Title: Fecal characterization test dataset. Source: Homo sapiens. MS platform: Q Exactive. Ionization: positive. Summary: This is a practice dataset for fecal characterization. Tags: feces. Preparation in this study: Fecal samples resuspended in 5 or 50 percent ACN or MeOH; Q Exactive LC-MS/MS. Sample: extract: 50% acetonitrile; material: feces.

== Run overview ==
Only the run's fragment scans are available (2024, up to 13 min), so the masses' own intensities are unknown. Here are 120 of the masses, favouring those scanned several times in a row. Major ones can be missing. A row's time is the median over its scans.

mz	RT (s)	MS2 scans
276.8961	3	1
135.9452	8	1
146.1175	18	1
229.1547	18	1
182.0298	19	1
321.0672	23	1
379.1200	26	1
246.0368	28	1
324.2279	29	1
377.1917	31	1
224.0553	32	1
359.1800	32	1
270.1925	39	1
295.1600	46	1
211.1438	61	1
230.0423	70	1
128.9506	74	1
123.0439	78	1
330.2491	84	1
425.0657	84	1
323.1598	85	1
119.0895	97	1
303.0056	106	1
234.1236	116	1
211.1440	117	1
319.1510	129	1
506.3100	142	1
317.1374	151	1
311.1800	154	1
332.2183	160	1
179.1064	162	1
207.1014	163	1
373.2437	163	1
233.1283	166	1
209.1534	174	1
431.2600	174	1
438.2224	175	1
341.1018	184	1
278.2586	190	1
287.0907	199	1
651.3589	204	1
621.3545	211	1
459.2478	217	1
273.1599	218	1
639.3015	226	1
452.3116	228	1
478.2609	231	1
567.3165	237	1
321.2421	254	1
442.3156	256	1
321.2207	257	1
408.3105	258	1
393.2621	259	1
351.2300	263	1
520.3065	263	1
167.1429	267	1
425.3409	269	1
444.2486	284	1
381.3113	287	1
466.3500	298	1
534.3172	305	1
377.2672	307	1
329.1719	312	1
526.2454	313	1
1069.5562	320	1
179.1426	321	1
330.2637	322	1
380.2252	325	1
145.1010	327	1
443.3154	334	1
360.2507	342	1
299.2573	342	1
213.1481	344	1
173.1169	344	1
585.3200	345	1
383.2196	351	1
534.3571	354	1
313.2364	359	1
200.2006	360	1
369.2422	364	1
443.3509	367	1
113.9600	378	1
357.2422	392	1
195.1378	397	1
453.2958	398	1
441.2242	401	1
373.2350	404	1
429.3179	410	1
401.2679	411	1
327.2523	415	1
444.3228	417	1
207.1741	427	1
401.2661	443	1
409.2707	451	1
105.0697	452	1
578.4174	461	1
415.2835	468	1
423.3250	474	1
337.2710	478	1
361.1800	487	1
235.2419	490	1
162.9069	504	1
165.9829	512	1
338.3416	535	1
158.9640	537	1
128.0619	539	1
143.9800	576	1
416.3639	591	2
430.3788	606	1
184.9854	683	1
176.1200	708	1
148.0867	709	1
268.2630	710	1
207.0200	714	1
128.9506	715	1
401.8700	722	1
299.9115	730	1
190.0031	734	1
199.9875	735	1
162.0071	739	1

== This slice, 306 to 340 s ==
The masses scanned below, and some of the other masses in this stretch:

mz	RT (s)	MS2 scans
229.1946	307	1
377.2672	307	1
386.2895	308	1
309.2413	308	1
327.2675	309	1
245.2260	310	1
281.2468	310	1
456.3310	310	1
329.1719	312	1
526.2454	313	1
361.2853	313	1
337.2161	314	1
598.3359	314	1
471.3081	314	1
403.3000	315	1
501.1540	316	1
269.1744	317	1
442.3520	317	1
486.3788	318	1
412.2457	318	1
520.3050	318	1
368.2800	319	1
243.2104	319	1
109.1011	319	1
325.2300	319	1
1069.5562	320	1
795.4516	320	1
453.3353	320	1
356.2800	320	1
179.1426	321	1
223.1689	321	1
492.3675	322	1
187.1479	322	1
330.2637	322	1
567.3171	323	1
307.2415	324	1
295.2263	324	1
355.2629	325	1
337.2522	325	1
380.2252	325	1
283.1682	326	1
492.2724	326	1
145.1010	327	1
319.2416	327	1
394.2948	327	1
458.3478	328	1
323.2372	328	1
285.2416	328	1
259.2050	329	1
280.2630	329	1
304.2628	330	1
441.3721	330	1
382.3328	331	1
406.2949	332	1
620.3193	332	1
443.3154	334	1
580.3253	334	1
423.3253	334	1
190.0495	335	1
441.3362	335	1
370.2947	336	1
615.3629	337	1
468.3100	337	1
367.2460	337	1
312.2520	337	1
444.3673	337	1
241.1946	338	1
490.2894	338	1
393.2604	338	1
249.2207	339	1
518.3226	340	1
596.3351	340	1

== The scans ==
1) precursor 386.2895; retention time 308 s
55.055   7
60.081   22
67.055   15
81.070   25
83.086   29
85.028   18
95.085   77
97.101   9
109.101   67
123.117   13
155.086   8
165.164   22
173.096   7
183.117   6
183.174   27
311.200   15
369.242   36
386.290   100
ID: Ion formula probably C21H40NO5+. Confidence 0.76.
Peak formulas, by exact mass:
  m/z 386.290 precursor
  m/z 183.174 C12H23O+
  m/z 183.117 C14H15+
  m/z 173.096 C12H13O+
  m/z 165.164 C12H21+
  m/z 155.086 C12H11+
  m/z 123.117 C9H15+
  m/z 109.101 C8H13+
  m/z 97.101 C7H13+
  m/z 95.085 C7H11+
  m/z 85.028 C4H5O2+
  m/z 83.086 C6H11+
  m/z 81.070 C6H9+
  m/z 67.055 C5H7+
  m/z 60.081 C3H10N+
  m/z 55.055 C4H7+

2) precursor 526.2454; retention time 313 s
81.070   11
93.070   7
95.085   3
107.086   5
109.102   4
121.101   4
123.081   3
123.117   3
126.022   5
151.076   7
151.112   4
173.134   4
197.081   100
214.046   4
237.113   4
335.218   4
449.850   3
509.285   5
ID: Ion formula probably C26H40NO8S+. Confidence 0.81.
Peak formulas, by exact mass:
  m/z 237.113 C13H17O4+
  m/z 197.081 C10H13O4+
  m/z 151.076 C9H11O2+
  m/z 126.022 C2H8NO3S+
  m/z 121.101 C9H13+
  m/z 107.086 C8H11+
  m/z 93.070 C7H9+
  m/z 81.070 C6H9+

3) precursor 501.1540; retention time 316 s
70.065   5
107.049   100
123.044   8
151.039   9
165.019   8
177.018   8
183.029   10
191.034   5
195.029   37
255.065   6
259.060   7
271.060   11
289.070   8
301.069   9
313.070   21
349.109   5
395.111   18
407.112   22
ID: C29H25O8+; most likely C29H24O8 as [M+H]+. No structure assigned. Confidence 0.97.
Candidates for C29H24O8 [M+H]+, with the chance of each:
  14% gericudranin D, O=C1c2c(O)c(Cc3ccc(O)cc3)c(O)c(Cc3ccc(O)cc3)c2OC(c2ccc(O)cc2)C1O
  86% none of these
Peak formulas, by exact mass:
  m/z 407.112 C23H19O7+ (C6H6O lost)
  m/z 395.111 C22H19O7+ (C7H6O lost)
  m/z 313.070 C17H13O6+ (C12H12O2 lost)
  m/z 289.070 C15H13O6+
  m/z 271.060 C15H11O5+
  m/z 259.060 C14H11O5+
  m/z 255.065 C15H11O4+
  m/z 195.029 C9H7O5+
  m/z 191.034 C10H7O4+
  m/z 183.029 C8H7O5+
  m/z 177.018 C9H5O4+
  m/z 165.019 C8H5O4+
  m/z 151.039 C8H7O3+
  m/z 123.044 C7H7O2+
  m/z 107.049 C7H7O+

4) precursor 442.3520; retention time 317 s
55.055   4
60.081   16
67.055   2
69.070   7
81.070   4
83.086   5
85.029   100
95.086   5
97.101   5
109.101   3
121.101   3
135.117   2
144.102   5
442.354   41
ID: acylcarnitine; CAR 18:1;O; C25H47NO5; [M+H]+.
Peak formulas, by exact mass:
  m/z 442.354 precursor
  m/z 144.102 C7H14NO2+
  m/z 97.101 C7H13+
  m/z 95.086 C7H11+
  m/z 85.029 C4H5O2+
  m/z 83.086 C6H11+
  m/z 81.070 C6H9+
  m/z 69.070 C5H9+
  m/z 60.081 C3H10N+

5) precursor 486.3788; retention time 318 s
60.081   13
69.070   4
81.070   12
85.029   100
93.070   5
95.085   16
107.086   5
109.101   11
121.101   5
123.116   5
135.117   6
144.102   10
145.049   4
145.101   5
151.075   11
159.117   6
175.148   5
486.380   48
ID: acylcarnitine; CAR 20:1;O2; C27H51NO6; [M+H]+. The places of the oxygens and of any double bond are not determined.
Peak formulas, by exact mass:
  m/z 486.380 precursor
  m/z 175.148 C13H19+
  m/z 159.117 C12H15+
  m/z 151.075 C9H11O2+
  m/z 145.101 C11H13+
  m/z 144.102 C7H14NO2+
  m/z 135.117 C10H15+
  m/z 123.116 C9H15+
  m/z 121.101 C9H13+
  m/z 109.101 C8H13+
  m/z 107.086 C8H11+
  m/z 95.085 C7H11+
  m/z 93.070 C7H9+
  m/z 85.029 C4H5O2+
  m/z 81.070 C6H9+
  m/z 69.070 C5H9+
  m/z 60.081 C3H10N+

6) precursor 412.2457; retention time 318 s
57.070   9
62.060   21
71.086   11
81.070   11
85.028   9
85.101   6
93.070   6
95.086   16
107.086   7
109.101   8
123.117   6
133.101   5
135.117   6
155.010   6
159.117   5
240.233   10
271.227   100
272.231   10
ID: Lipid: LPE 13:0 (C18H38NO7P, [M+H]+). Branching and the place of the chain on the backbone are not determined.
Peak formulas, by exact mass:
  m/z 271.227 C16H31O3+ (C2H8NO4P lost)
  m/z 240.233 C15H30NO+ (C3H9O6P lost)
  m/z 159.117 C12H15+
  m/z 155.010 C3H8O5P+
  m/z 135.117 C10H15+
  m/z 133.101 C10H13+
  m/z 123.117 C9H15+
  m/z 109.101 C8H13+
  m/z 107.086 C8H11+
  m/z 95.086 C7H11+
  m/z 93.070 C7H9+
  m/z 85.101 C6H13+
  m/z 85.028 C4H5O2+
  m/z 81.070 C6H9+
  m/z 71.086 C5H11+
  m/z 62.060 C2H8NO+
  m/z 57.070 C4H9+

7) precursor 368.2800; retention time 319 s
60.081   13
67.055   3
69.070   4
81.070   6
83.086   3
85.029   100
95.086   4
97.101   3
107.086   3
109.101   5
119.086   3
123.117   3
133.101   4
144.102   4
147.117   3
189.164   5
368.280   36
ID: Fragments are those of a acylcarnitine. Mass fits CAR 14:2, C21H37NO4, as [M+H]+.
Peak formulas, by exact mass:
  m/z 368.280 precursor
  m/z 189.164 C14H21+ (C7H17NO4 lost)
  m/z 133.101 C10H13+
  m/z 109.101 C8H13+
  m/z 95.086 C7H11+
  m/z 85.029 C4H5O2+
  m/z 81.070 C6H9+
  m/z 60.081 C3H10N+

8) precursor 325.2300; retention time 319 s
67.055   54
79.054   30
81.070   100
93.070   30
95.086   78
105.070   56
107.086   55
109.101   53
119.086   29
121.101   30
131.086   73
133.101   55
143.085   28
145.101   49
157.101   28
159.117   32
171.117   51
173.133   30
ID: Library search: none. Ranked ion formulas (unconfirmed): C18H33N2OS+, score 0.10. Small ions: 133.101 C10H13+, 121.101 C9H13+, 119.086 C9H11+, 109.101 C8H13+, 107.086 C8H11+, 105.070 C8H9+, 95.086 C7H11+, 93.070 C7H9+, 81.070 C6H9+, 79.054 C6H7+, 67.055 C5H7+.

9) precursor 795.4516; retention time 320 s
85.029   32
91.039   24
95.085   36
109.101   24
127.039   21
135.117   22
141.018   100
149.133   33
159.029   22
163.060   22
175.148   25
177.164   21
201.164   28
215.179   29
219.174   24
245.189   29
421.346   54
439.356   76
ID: Tentative: Olean-12-en-28-oic acid, 3-[(3-O-beta-D-glucopyranosyl-beta-D-glucopyranuronosyl)oxy]-, (3beta)- (C42H66O14, [M+H]+), CC1(C)CCC2(C(=O)O)CCC3(C)C(=CCC4C5(C)CCC(OC6OC(C(=O)O)C(O)C(OC7OC(CO)C(O)C(O)C7O)C6O)C(C)(C)C5CCC43C)C2C1, or a close isomer. Could also be Wedelin (CC1(C)CCC2(C(=O)OC3OC(CO)C(O)C(O)C3O)CCC3(C)C(=CCC4C5(C)CCC(OC6OC(C(=O)O)C(O)C(O)C6O)C(C)(C)C5CCC43C)C2C1).
Peak formulas, by exact mass:
  m/z 439.356 C30H47O2+
  m/z 215.179 C16H23+
  m/z 201.164 C15H21+
  m/z 177.164 C13H21+
  m/z 175.148 C13H19+
  m/z 163.060 C6H11O5+
  m/z 159.029 C6H7O5+
  m/z 149.133 C11H17+
  m/z 141.018 C6H5O4+
  m/z 135.117 C10H15+
  m/z 127.039 C6H7O3+
  m/z 109.101 C8H13+
  m/z 95.085 C7H11+
  m/z 91.039 C3H7O3+
  m/z 85.029 C4H5O2+

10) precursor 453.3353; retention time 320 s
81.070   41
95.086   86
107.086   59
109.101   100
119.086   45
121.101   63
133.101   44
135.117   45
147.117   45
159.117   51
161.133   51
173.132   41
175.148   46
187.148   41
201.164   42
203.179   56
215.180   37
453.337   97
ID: Formula only (level 4): ion C30H45O3+; adduct uncertain.
Peak formulas, by exact mass:
  m/z 453.337 precursor
  m/z 215.180 C16H23+
  m/z 203.179 C15H23+
  m/z 201.164 C15H21+
  m/z 187.148 C14H19+
  m/z 175.148 C13H19+
  m/z 173.132 C13H17+
  m/z 161.133 C12H17+
  m/z 159.117 C12H15+
  m/z 147.117 C11H15+
  m/z 135.117 C10H15+
  m/z 133.101 C10H13+
  m/z 121.101 C9H13+
  m/z 119.086 C9H11+
  m/z 109.101 C8H13+
  m/z 107.086 C8H11+
  m/z 95.086 C7H11+
  m/z 81.070 C6H9+

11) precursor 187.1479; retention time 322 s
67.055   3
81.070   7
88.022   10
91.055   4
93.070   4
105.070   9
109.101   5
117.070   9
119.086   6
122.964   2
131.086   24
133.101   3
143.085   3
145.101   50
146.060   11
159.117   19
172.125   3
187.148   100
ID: The ion is C14H19+. Confidence 1.00.
Peak formulas, by exact mass:
  m/z 187.148 precursor
  m/z 159.117 C12H15+ (C2H4 lost)
  m/z 145.101 C11H13+ (C3H6 lost)
  m/z 143.085 C11H11+ (C3H8 lost)
  m/z 133.101 C10H13+ (C4H6 lost)
  m/z 131.086 C10H11+ (C4H8 lost)
  m/z 119.086 C9H11+ (C5H8 lost)
  m/z 117.070 C9H9+ (C5H10 lost)
  m/z 109.101 C8H13+ (C6H6 lost)
  m/z 105.070 C8H9+ (C6H10 lost)
  m/z 93.070 C7H9+ (C7H10 lost)
  m/z 91.055 C7H7+ (C7H12 lost)
  m/z 81.070 C6H9+ (C8H10 lost)
  m/z 67.055 C5H7+ (C9H12 lost)

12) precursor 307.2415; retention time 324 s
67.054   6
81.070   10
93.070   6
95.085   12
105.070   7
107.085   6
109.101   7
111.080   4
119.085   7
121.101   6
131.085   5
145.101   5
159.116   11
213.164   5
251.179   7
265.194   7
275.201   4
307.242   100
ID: The ion is C23H31+. This ion alone may not settle the call. Confidence 0.93.
Peak formulas, by exact mass:
  m/z 307.242 precursor
  m/z 265.194 C20H25+ (C3H6 lost)
  m/z 251.179 C19H23+ (C4H8 lost)
  m/z 213.164 C16H21+ (C7H10 lost)
  m/z 159.116 C12H15+ (C11H16 lost)
  m/z 145.101 C11H13+ (C12H18 lost)
  m/z 131.085 C10H11+ (C13H20 lost)
  m/z 121.101 C9H13+ (C14H18 lost)
  m/z 119.085 C9H11+ (C14H20 lost)
  m/z 109.101 C8H13+ (C15H18 lost)
  m/z 107.085 C8H11+
  m/z 105.070 C8H9+
  m/z 95.085 C7H11+
  m/z 93.070 C7H9+
  m/z 81.070 C6H9+
  m/z 67.054 C5H7+

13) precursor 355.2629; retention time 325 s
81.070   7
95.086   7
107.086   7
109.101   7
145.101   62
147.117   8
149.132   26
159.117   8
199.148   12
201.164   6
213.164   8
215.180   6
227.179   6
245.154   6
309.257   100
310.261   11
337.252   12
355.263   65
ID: The ion is C24H35O2+. Confidence 1.00.
Peak formulas, by exact mass:
  m/z 355.263 precursor
  m/z 337.252 C24H33O+ (H2O lost)
  m/z 309.257 C23H33+ (CH2O2 lost)
  m/z 245.154 C16H21O2+ (C8H14 lost)
  m/z 227.179 C17H23+ (C7H12O2 lost)
  m/z 215.180 C16H23+ (C8H12O2 lost)
  m/z 213.164 C16H21+ (C8H14O2 lost)
  m/z 201.164 C15H21+ (C9H14O2 lost)
  m/z 199.148 C15H19+ (C9H16O2 lost)
  m/z 159.117 C12H15+ (C12H20O2 lost)
  m/z 149.132 C11H17+
  m/z 147.117 C11H15+
  m/z 145.101 C11H13+
  m/z 109.101 C8H13+
  m/z 107.086 C8H11+
  m/z 95.086 C7H11+
  m/z 81.070 C6H9+

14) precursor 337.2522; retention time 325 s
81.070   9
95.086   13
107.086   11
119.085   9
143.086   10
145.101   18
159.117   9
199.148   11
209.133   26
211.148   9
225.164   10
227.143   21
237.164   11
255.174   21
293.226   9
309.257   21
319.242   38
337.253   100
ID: The ion is C24H33O+. Confidence 0.90.
Peak formulas, by exact mass:
  m/z 337.253 precursor
  m/z 319.242 C24H31+ (H2O lost)
  m/z 309.257 C23H33+ (CO lost)
  m/z 293.226 C22H29+ (C2H4O lost)
  m/z 255.174 C18H23O+ (C6H10 lost)
  m/z 237.164 C18H21+ (C6H12O lost)
  m/z 227.143 C16H19O+ (C8H14 lost)
  m/z 225.164 C17H21+ (C7H12O lost)
  m/z 211.148 C16H19+ (C8H14O lost)
  m/z 209.133 C16H17+ (C8H16O lost)
  m/z 199.148 C15H19+ (C9H14O lost)
  m/z 159.117 C12H15+ (C12H18O lost)
  m/z 145.101 C11H13+ (C13H20O lost)
  m/z 143.086 C11H11+ (C13H22O lost)
  m/z 119.085 C9H11+
  m/z 107.086 C8H11+
  m/z 95.086 C7H11+
  m/z 81.070 C6H9+

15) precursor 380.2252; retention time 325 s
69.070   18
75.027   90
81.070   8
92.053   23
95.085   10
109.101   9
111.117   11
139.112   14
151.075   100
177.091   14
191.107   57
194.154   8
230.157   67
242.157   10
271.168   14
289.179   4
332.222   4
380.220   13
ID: C21H34NO3S+; most likely C21H33NO3S as [M+H]+. No structure assigned. Confidence 0.99.
Candidates for C21H33NO3S [M+H]+, with the chance of each:
  21% CSCCNC(=O)C(C)CCCC1(C)CCc2cc(O)c(C)c(C)c2O1 (in silico)
  79% none of these
Peak formulas, by exact mass:
  m/z 332.222 C20H30NO3+ (CH4S lost)
  m/z 289.179 C18H25O3+ (C3H9NS lost)
  m/z 271.168 C18H23O2+
  m/z 242.157 C13H24NOS+ (C8H10O2 lost)
  m/z 230.157 C12H24NOS+ (C9H10O2 lost)
  m/z 194.154 C12H20NO+ (C9H14O2S lost)
  m/z 191.107 C12H15O2+ (C9H19NOS lost)
  m/z 177.091 C11H13O2+
  m/z 151.075 C9H11O2+
  m/z 139.112 C9H15O+
  m/z 111.117 C8H15+
  m/z 109.101 C8H13+
  m/z 95.085 C7H11+
  m/z 92.053 C3H10NS+
  m/z 81.070 C6H9+
  m/z 75.027 C3H7S+
  m/z 69.070 C5H9+

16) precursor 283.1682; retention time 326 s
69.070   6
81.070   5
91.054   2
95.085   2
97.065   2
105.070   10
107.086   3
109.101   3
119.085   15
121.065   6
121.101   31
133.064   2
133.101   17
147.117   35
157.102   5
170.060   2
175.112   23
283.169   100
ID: The ion is C19H23O2+. Confidence 1.00.
Peak formulas, by exact mass:
  m/z 283.169 precursor
  m/z 175.112 C12H15O+ (C7H8O lost)
  m/z 157.102 C12H13+ (C7H10O2 lost)
  m/z 147.117 C11H15+ (C8H8O2 lost)
  m/z 133.101 C10H13+ (C9H10O2 lost)
  m/z 133.064 C9H9O+ (C10H14O lost)
  m/z 121.101 C9H13+ (C10H10O2 lost)
  m/z 121.065 C8H9O+ (C11H14O lost)
  m/z 119.085 C9H11+ (C10H12O2 lost)
  m/z 109.101 C8H13+ (C11H10O2 lost)
  m/z 107.086 C8H11+ (C11H12O2 lost)
  m/z 105.070 C8H9+ (C11H14O2 lost)
  m/z 97.065 C6H9O+ (C13H14O lost)
  m/z 95.085 C7H11+ (C12H12O2 lost)
  m/z 91.054 C7H7+ (C12H16O2 lost)
  m/z 81.070 C6H9+
  m/z 69.070 C5H9+

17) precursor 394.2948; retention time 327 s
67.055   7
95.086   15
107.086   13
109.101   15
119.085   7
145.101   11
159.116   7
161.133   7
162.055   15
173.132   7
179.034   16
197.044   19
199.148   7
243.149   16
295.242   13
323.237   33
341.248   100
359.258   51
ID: C23H40NO4+; most likely C23H36O4 as [M+NH4]+. No structure assigned. Confidence 0.92. Class: Steroids and steroid derivatives.
Candidates for C23H36O4 [M+NH4]+, with the chance of each:
  9% Nor-3k, 7a-COOH, CC(CC(=O)O)C1CCC2C3C(O)CC4CC(=O)CCC4(C)C3CCC12C
  8% CC(CC(=O)O)C1CCC2C3CC(O)C4CC(=O)CCC4(C)C3CCC12C
  83% none of these
Peak formulas, by exact mass:
  m/z 359.258 C23H35O3+ (H2O + NH3 lost)
  m/z 341.248 C23H33O2+ (2 H2O + NH3 lost)
  m/z 323.237 C23H31O+
  m/z 295.242 C22H31+
  m/z 199.148 C15H19+
  m/z 179.034 C9H7O4+
  m/z 173.132 C13H17+
  m/z 162.055 C9H8NO2+
  m/z 161.133 C12H17+
  m/z 159.116 C12H15+
  m/z 145.101 C11H13+
  m/z 119.085 C9H11+
  m/z 109.101 C8H13+
  m/z 107.086 C8H11+
  m/z 95.086 C7H11+
  m/z 67.055 C5H7+

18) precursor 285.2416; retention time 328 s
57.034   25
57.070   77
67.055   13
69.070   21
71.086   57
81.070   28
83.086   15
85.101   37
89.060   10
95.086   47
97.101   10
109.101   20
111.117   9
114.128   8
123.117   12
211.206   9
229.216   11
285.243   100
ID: The ion is C17H33O3+. Confidence 1.00.
Peak formulas, by exact mass:
  m/z 285.243 precursor
  m/z 229.216 C14H29O2+ (C3H4O lost)
  m/z 211.206 C14H27O+ (C3H6O2 lost)
  m/z 123.117 C9H15+ (C8H18O3 lost)
  m/z 111.117 C8H15+ (C9H18O3 lost)
  m/z 109.101 C8H13+ (C9H20O3 lost)
  m/z 97.101 C7H13+ (C10H20O3 lost)
  m/z 95.086 C7H11+ (C10H22O3 lost)
  m/z 85.101 C6H13+
  m/z 83.086 C6H11+
  m/z 81.070 C6H9+
  m/z 71.086 C5H11+
  m/z 69.070 C5H9+
  m/z 67.055 C5H7+
  m/z 57.070 C4H9+
  m/z 57.034 C3H5O+

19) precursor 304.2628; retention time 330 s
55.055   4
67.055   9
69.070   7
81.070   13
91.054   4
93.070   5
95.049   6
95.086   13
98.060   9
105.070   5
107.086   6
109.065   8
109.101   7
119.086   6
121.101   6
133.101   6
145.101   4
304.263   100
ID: Ion formula probably C20H34NO+. Confidence 0.78.
Peak formulas, by exact mass:
  m/z 304.263 precursor
  m/z 145.101 C11H13+ (C9H21NO lost)
  m/z 133.101 C10H13+ (C10H21NO lost)
  m/z 121.101 C9H13+ (C11H21NO lost)
  m/z 119.086 C9H11+ (C11H23NO lost)
  m/z 109.101 C8H13+ (C12H21NO lost)
  m/z 109.065 C7H9O+ (C13H25N lost)
  m/z 107.086 C8H11+ (C12H23NO lost)
  m/z 105.070 C8H9+ (C12H25NO lost)
  m/z 98.060 C5H8NO+
  m/z 95.086 C7H11+
  m/z 95.049 C6H7O+
  m/z 93.070 C7H9+
  m/z 91.054 C7H7+
  m/z 81.070 C6H9+
  m/z 69.070 C5H9+
  m/z 67.055 C5H7+
  m/z 55.055 C4H7+

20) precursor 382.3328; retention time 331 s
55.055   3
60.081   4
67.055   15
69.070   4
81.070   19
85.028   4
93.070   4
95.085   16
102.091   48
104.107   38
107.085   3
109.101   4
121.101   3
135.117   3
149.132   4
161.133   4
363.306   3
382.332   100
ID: The ion is C23H44NO3+. Confidence 1.00.
Peak formulas, by exact mass:
  m/z 382.332 precursor
  m/z 161.133 C12H17+
  m/z 149.132 C11H17+
  m/z 135.117 C10H15+
  m/z 121.101 C9H13+
  m/z 109.101 C8H13+
  m/z 107.085 C8H11+
  m/z 104.107 C5H14NO+
  m/z 102.091 C5H12NO+
  m/z 95.085 C7H11+
  m/z 93.070 C7H9+
  m/z 85.028 C4H5O2+
  m/z 81.070 C6H9+
  m/z 69.070 C5H9+
  m/z 67.055 C5H7+
  m/z 60.081 C3H10N+
  m/z 55.055 C4H7+

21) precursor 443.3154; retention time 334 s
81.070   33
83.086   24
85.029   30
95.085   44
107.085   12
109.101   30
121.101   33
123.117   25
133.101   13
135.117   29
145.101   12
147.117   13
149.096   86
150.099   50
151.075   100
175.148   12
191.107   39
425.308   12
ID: C28H43O4+; most likely C28H42O4 as [M+H]+. No structure assigned. Confidence 0.71.
Peak formulas, by exact mass:
  m/z 191.107 C12H15O2+
  m/z 175.148 C13H19+
  m/z 151.075 C9H11O2+
  m/z 149.096 C10H13O+
  m/z 147.117 C11H15+
  m/z 145.101 C11H13+
  m/z 135.117 C10H15+
  m/z 133.101 C10H13+
  m/z 123.117 C9H15+
  m/z 121.101 C9H13+
  m/z 109.101 C8H13+
  m/z 107.085 C8H11+
  m/z 95.085 C7H11+
  m/z 85.029 C4H5O2+
  m/z 83.086 C6H11+
  m/z 81.070 C6H9+

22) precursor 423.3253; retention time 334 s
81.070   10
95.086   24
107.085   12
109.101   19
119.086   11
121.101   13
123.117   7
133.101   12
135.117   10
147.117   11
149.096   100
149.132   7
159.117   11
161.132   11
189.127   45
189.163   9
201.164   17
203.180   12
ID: The ion is C29H43O2+. Confidence 0.99. Class: Prenol lipids.
Peak formulas, by exact mass:
  m/z 203.180 C15H23+
  m/z 201.164 C15H21+
  m/z 189.163 C14H21+
  m/z 189.127 C13H17O+
  m/z 161.132 C12H17+
  m/z 159.117 C12H15+
  m/z 149.132 C11H17+
  m/z 149.096 C10H13O+
  m/z 147.117 C11H15+
  m/z 135.117 C10H15+
  m/z 133.101 C10H13+
  m/z 123.117 C9H15+
  m/z 121.101 C9H13+
  m/z 119.086 C9H11+
  m/z 109.101 C8H13+
  m/z 107.085 C8H11+
  m/z 95.086 C7H11+
  m/z 81.070 C6H9+

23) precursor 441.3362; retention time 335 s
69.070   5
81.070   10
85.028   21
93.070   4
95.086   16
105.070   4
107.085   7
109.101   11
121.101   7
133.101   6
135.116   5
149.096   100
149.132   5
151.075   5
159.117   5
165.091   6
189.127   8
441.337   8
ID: The ion is C29H45O3+. Confidence 0.99. Class: Prenol lipids.
Peak formulas, by exact mass:
  m/z 441.337 precursor
  m/z 189.127 C13H17O+
  m/z 165.091 C10H13O2+
  m/z 159.117 C12H15+
  m/z 151.075 C9H11O2+
  m/z 149.132 C11H17+
  m/z 149.096 C10H13O+
  m/z 135.116 C10H15+
  m/z 133.101 C10H13+
  m/z 121.101 C9H13+
  m/z 109.101 C8H13+
  m/z 107.085 C8H11+
  m/z 105.070 C8H9+
  m/z 95.086 C7H11+
  m/z 93.070 C7H9+
  m/z 85.028 C4H5O2+
  m/z 81.070 C6H9+
  m/z 69.070 C5H9+

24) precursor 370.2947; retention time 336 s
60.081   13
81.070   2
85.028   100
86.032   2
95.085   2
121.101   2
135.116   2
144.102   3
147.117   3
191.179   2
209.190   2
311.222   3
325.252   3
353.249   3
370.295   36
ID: Fragments are those of a acylcarnitine. Mass fits CAR 14:1, C21H39NO4, as [M+H]+. Double-bond position and branching are not determined.
Peak formulas, by exact mass:
  m/z 370.295 precursor
  m/z 85.028 C4H5O2+
  m/z 60.081 C3H10N+

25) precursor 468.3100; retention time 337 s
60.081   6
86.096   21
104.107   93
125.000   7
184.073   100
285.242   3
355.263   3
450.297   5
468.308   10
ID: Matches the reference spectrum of LPC 14:0: C22H47NO7P, ion [M]+.
Peak formulas, by exact mass:
  m/z 468.308 precursor
  m/z 450.297 C22H45NO6P+ (H2O lost)
  m/z 285.242 C17H33O3+ (C5H14NO4P lost)
  m/z 184.073 C5H15NO4P+
  m/z 125.000 C2H6O4P+
  m/z 104.107 C5H14NO+
  m/z 86.096 C5H12N+
  m/z 60.081 C3H10N+

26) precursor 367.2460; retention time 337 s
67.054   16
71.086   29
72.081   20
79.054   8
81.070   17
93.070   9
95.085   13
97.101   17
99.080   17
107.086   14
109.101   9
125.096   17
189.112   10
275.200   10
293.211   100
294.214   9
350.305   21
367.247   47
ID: Tentatively the lipid MG 16:1;O (C19H36O5, [M+Na]+). Confidence 0.51.
Peak formulas, by exact mass:
  m/z 367.247 precursor
  m/z 293.211 C18H29O3+
  m/z 275.200 C18H27O2+
  m/z 189.112 C9H17O4+ (C10H19NaO lost)
  m/z 125.096 C8H13O+
  m/z 109.101 C8H13+
  m/z 107.086 C8H11+
  m/z 99.080 C6H11O+
  m/z 97.101 C7H13+
  m/z 95.085 C7H11+
  m/z 93.070 C7H9+
  m/z 81.070 C6H9+
  m/z 79.054 C6H7+
  m/z 71.086 C5H11+
  m/z 67.054 C5H7+

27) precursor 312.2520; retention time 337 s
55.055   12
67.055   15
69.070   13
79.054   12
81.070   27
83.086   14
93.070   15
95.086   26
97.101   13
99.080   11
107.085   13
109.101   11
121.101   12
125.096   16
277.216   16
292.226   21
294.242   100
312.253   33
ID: The ion is C18H34NO3+. Confidence 0.97.
Peak formulas, by exact mass:
  m/z 312.253 precursor
  m/z 294.242 C18H32NO2+ (H2O lost)
  m/z 277.216 C18H29O2+ (H2O + NH3 lost)
  m/z 125.096 C8H13O+ (C10H21NO2 lost)
  m/z 121.101 C9H13+ (C9H21NO3 lost)
  m/z 109.101 C8H13+
  m/z 107.085 C8H11+
  m/z 99.080 C6H11O+
  m/z 97.101 C7H13+
  m/z 95.086 C7H11+
  m/z 93.070 C7H9+
  m/z 83.086 C6H11+
  m/z 81.070 C6H9+
  m/z 79.054 C6H7+
  m/z 69.070 C5H9+
  m/z 67.055 C5H7+
  m/z 55.055 C4H7+

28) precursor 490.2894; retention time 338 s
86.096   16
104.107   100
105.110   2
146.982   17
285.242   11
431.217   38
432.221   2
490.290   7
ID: C22H46NO7P, seen as [M+Na]+: LPC 14:0.
Peak formulas, by exact mass:
  m/z 490.290 precursor
  m/z 431.217 C19H37NaO7P+ (C3H9N lost)
  m/z 285.242 C17H33O3+
  m/z 146.982 C2H5NaO4P+
  m/z 104.107 C5H14NO+
  m/z 86.096 C5H12N+

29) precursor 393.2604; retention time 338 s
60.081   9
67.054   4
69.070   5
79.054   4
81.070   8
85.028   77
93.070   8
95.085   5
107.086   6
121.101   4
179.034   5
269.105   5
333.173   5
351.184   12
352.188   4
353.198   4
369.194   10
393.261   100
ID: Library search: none. No formula scored well. Small ions: 121.101 C9H13+, 107.086 C8H11+, 95.085 C7H11+, 93.070 C7H9+, 85.028 C4H5O2+, 81.070 C6H9+, 79.054 C6H7+, 69.070 C5H9+, 67.054 C5H7+, 60.081 C3H10N+. Commonly read as 85.028 (the acylcarnitine marker), though other structures fit.

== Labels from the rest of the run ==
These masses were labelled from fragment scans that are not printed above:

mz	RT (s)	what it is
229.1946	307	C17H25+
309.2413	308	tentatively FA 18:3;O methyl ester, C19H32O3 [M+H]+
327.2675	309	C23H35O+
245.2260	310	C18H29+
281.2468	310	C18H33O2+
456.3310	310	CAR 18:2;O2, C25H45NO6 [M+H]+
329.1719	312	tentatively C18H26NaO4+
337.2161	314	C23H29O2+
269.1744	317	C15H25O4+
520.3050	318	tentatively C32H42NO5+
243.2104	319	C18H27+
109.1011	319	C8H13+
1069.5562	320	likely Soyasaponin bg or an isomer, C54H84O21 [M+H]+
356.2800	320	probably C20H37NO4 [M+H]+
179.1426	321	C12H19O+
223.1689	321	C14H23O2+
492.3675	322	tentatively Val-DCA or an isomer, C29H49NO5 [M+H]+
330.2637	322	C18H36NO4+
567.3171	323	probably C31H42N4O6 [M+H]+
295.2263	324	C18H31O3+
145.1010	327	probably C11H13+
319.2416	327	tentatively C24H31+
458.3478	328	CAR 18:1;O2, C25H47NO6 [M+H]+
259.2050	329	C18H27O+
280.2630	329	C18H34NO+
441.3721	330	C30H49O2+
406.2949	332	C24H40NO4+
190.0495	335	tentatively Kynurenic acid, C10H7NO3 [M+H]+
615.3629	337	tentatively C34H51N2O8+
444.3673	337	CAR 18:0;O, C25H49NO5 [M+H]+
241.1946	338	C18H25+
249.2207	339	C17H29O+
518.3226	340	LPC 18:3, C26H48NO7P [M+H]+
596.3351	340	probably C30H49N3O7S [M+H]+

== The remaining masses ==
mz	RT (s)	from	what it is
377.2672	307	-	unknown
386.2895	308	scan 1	tentatively C21H40NO5+
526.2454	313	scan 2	tentatively C26H40NO8S+
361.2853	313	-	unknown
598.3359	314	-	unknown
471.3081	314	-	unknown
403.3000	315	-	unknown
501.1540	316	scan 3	probably C29H24O8 [M+H]+
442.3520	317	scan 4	CAR 18:1;O, C25H47NO5 [M+H]+
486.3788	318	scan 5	CAR 20:1;O2, C27H51NO6 [M+H]+
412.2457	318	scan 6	LPE 13:0, C18H38NO7P [M+H]+
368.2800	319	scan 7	CAR 14:2, C21H37NO4 [M+H]+
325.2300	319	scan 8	unknown
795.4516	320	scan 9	tentatively Olean-12-en-28-oic acid, 3-[(3-O-beta-D-glucopyranosyl-beta-D-glucopyranuronosyl)oxy]-, (3beta)- or an isomer, C42H66O14 [M+H]+
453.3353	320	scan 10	C30H45O3+
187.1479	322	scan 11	C14H19+
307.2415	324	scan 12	probably C23H31+
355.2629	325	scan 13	C24H35O2+
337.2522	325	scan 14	C24H33O+
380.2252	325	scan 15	probably C21H33NO3S [M+H]+
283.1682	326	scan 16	C19H23O2+
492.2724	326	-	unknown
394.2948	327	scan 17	probably C23H36O4 [M+NH4]+
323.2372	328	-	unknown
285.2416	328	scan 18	C17H33O3+
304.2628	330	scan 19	tentatively C20H34NO+
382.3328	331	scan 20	C23H44NO3+
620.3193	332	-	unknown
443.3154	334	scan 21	probably C28H42O4 [M+H]+
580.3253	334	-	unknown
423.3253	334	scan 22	C29H43O2+
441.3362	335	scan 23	C29H45O3+
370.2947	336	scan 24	CAR 14:1, C21H39NO4 [M+H]+
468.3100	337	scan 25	putatively LPC 14:0, C22H47NO7P [M]+
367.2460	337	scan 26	tentatively MG 16:1;O, C19H36O5 [M+Na]+
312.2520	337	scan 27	C18H34NO3+
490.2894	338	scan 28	putatively LPC 14:0, C22H46NO7P [M+Na]+
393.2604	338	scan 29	unknown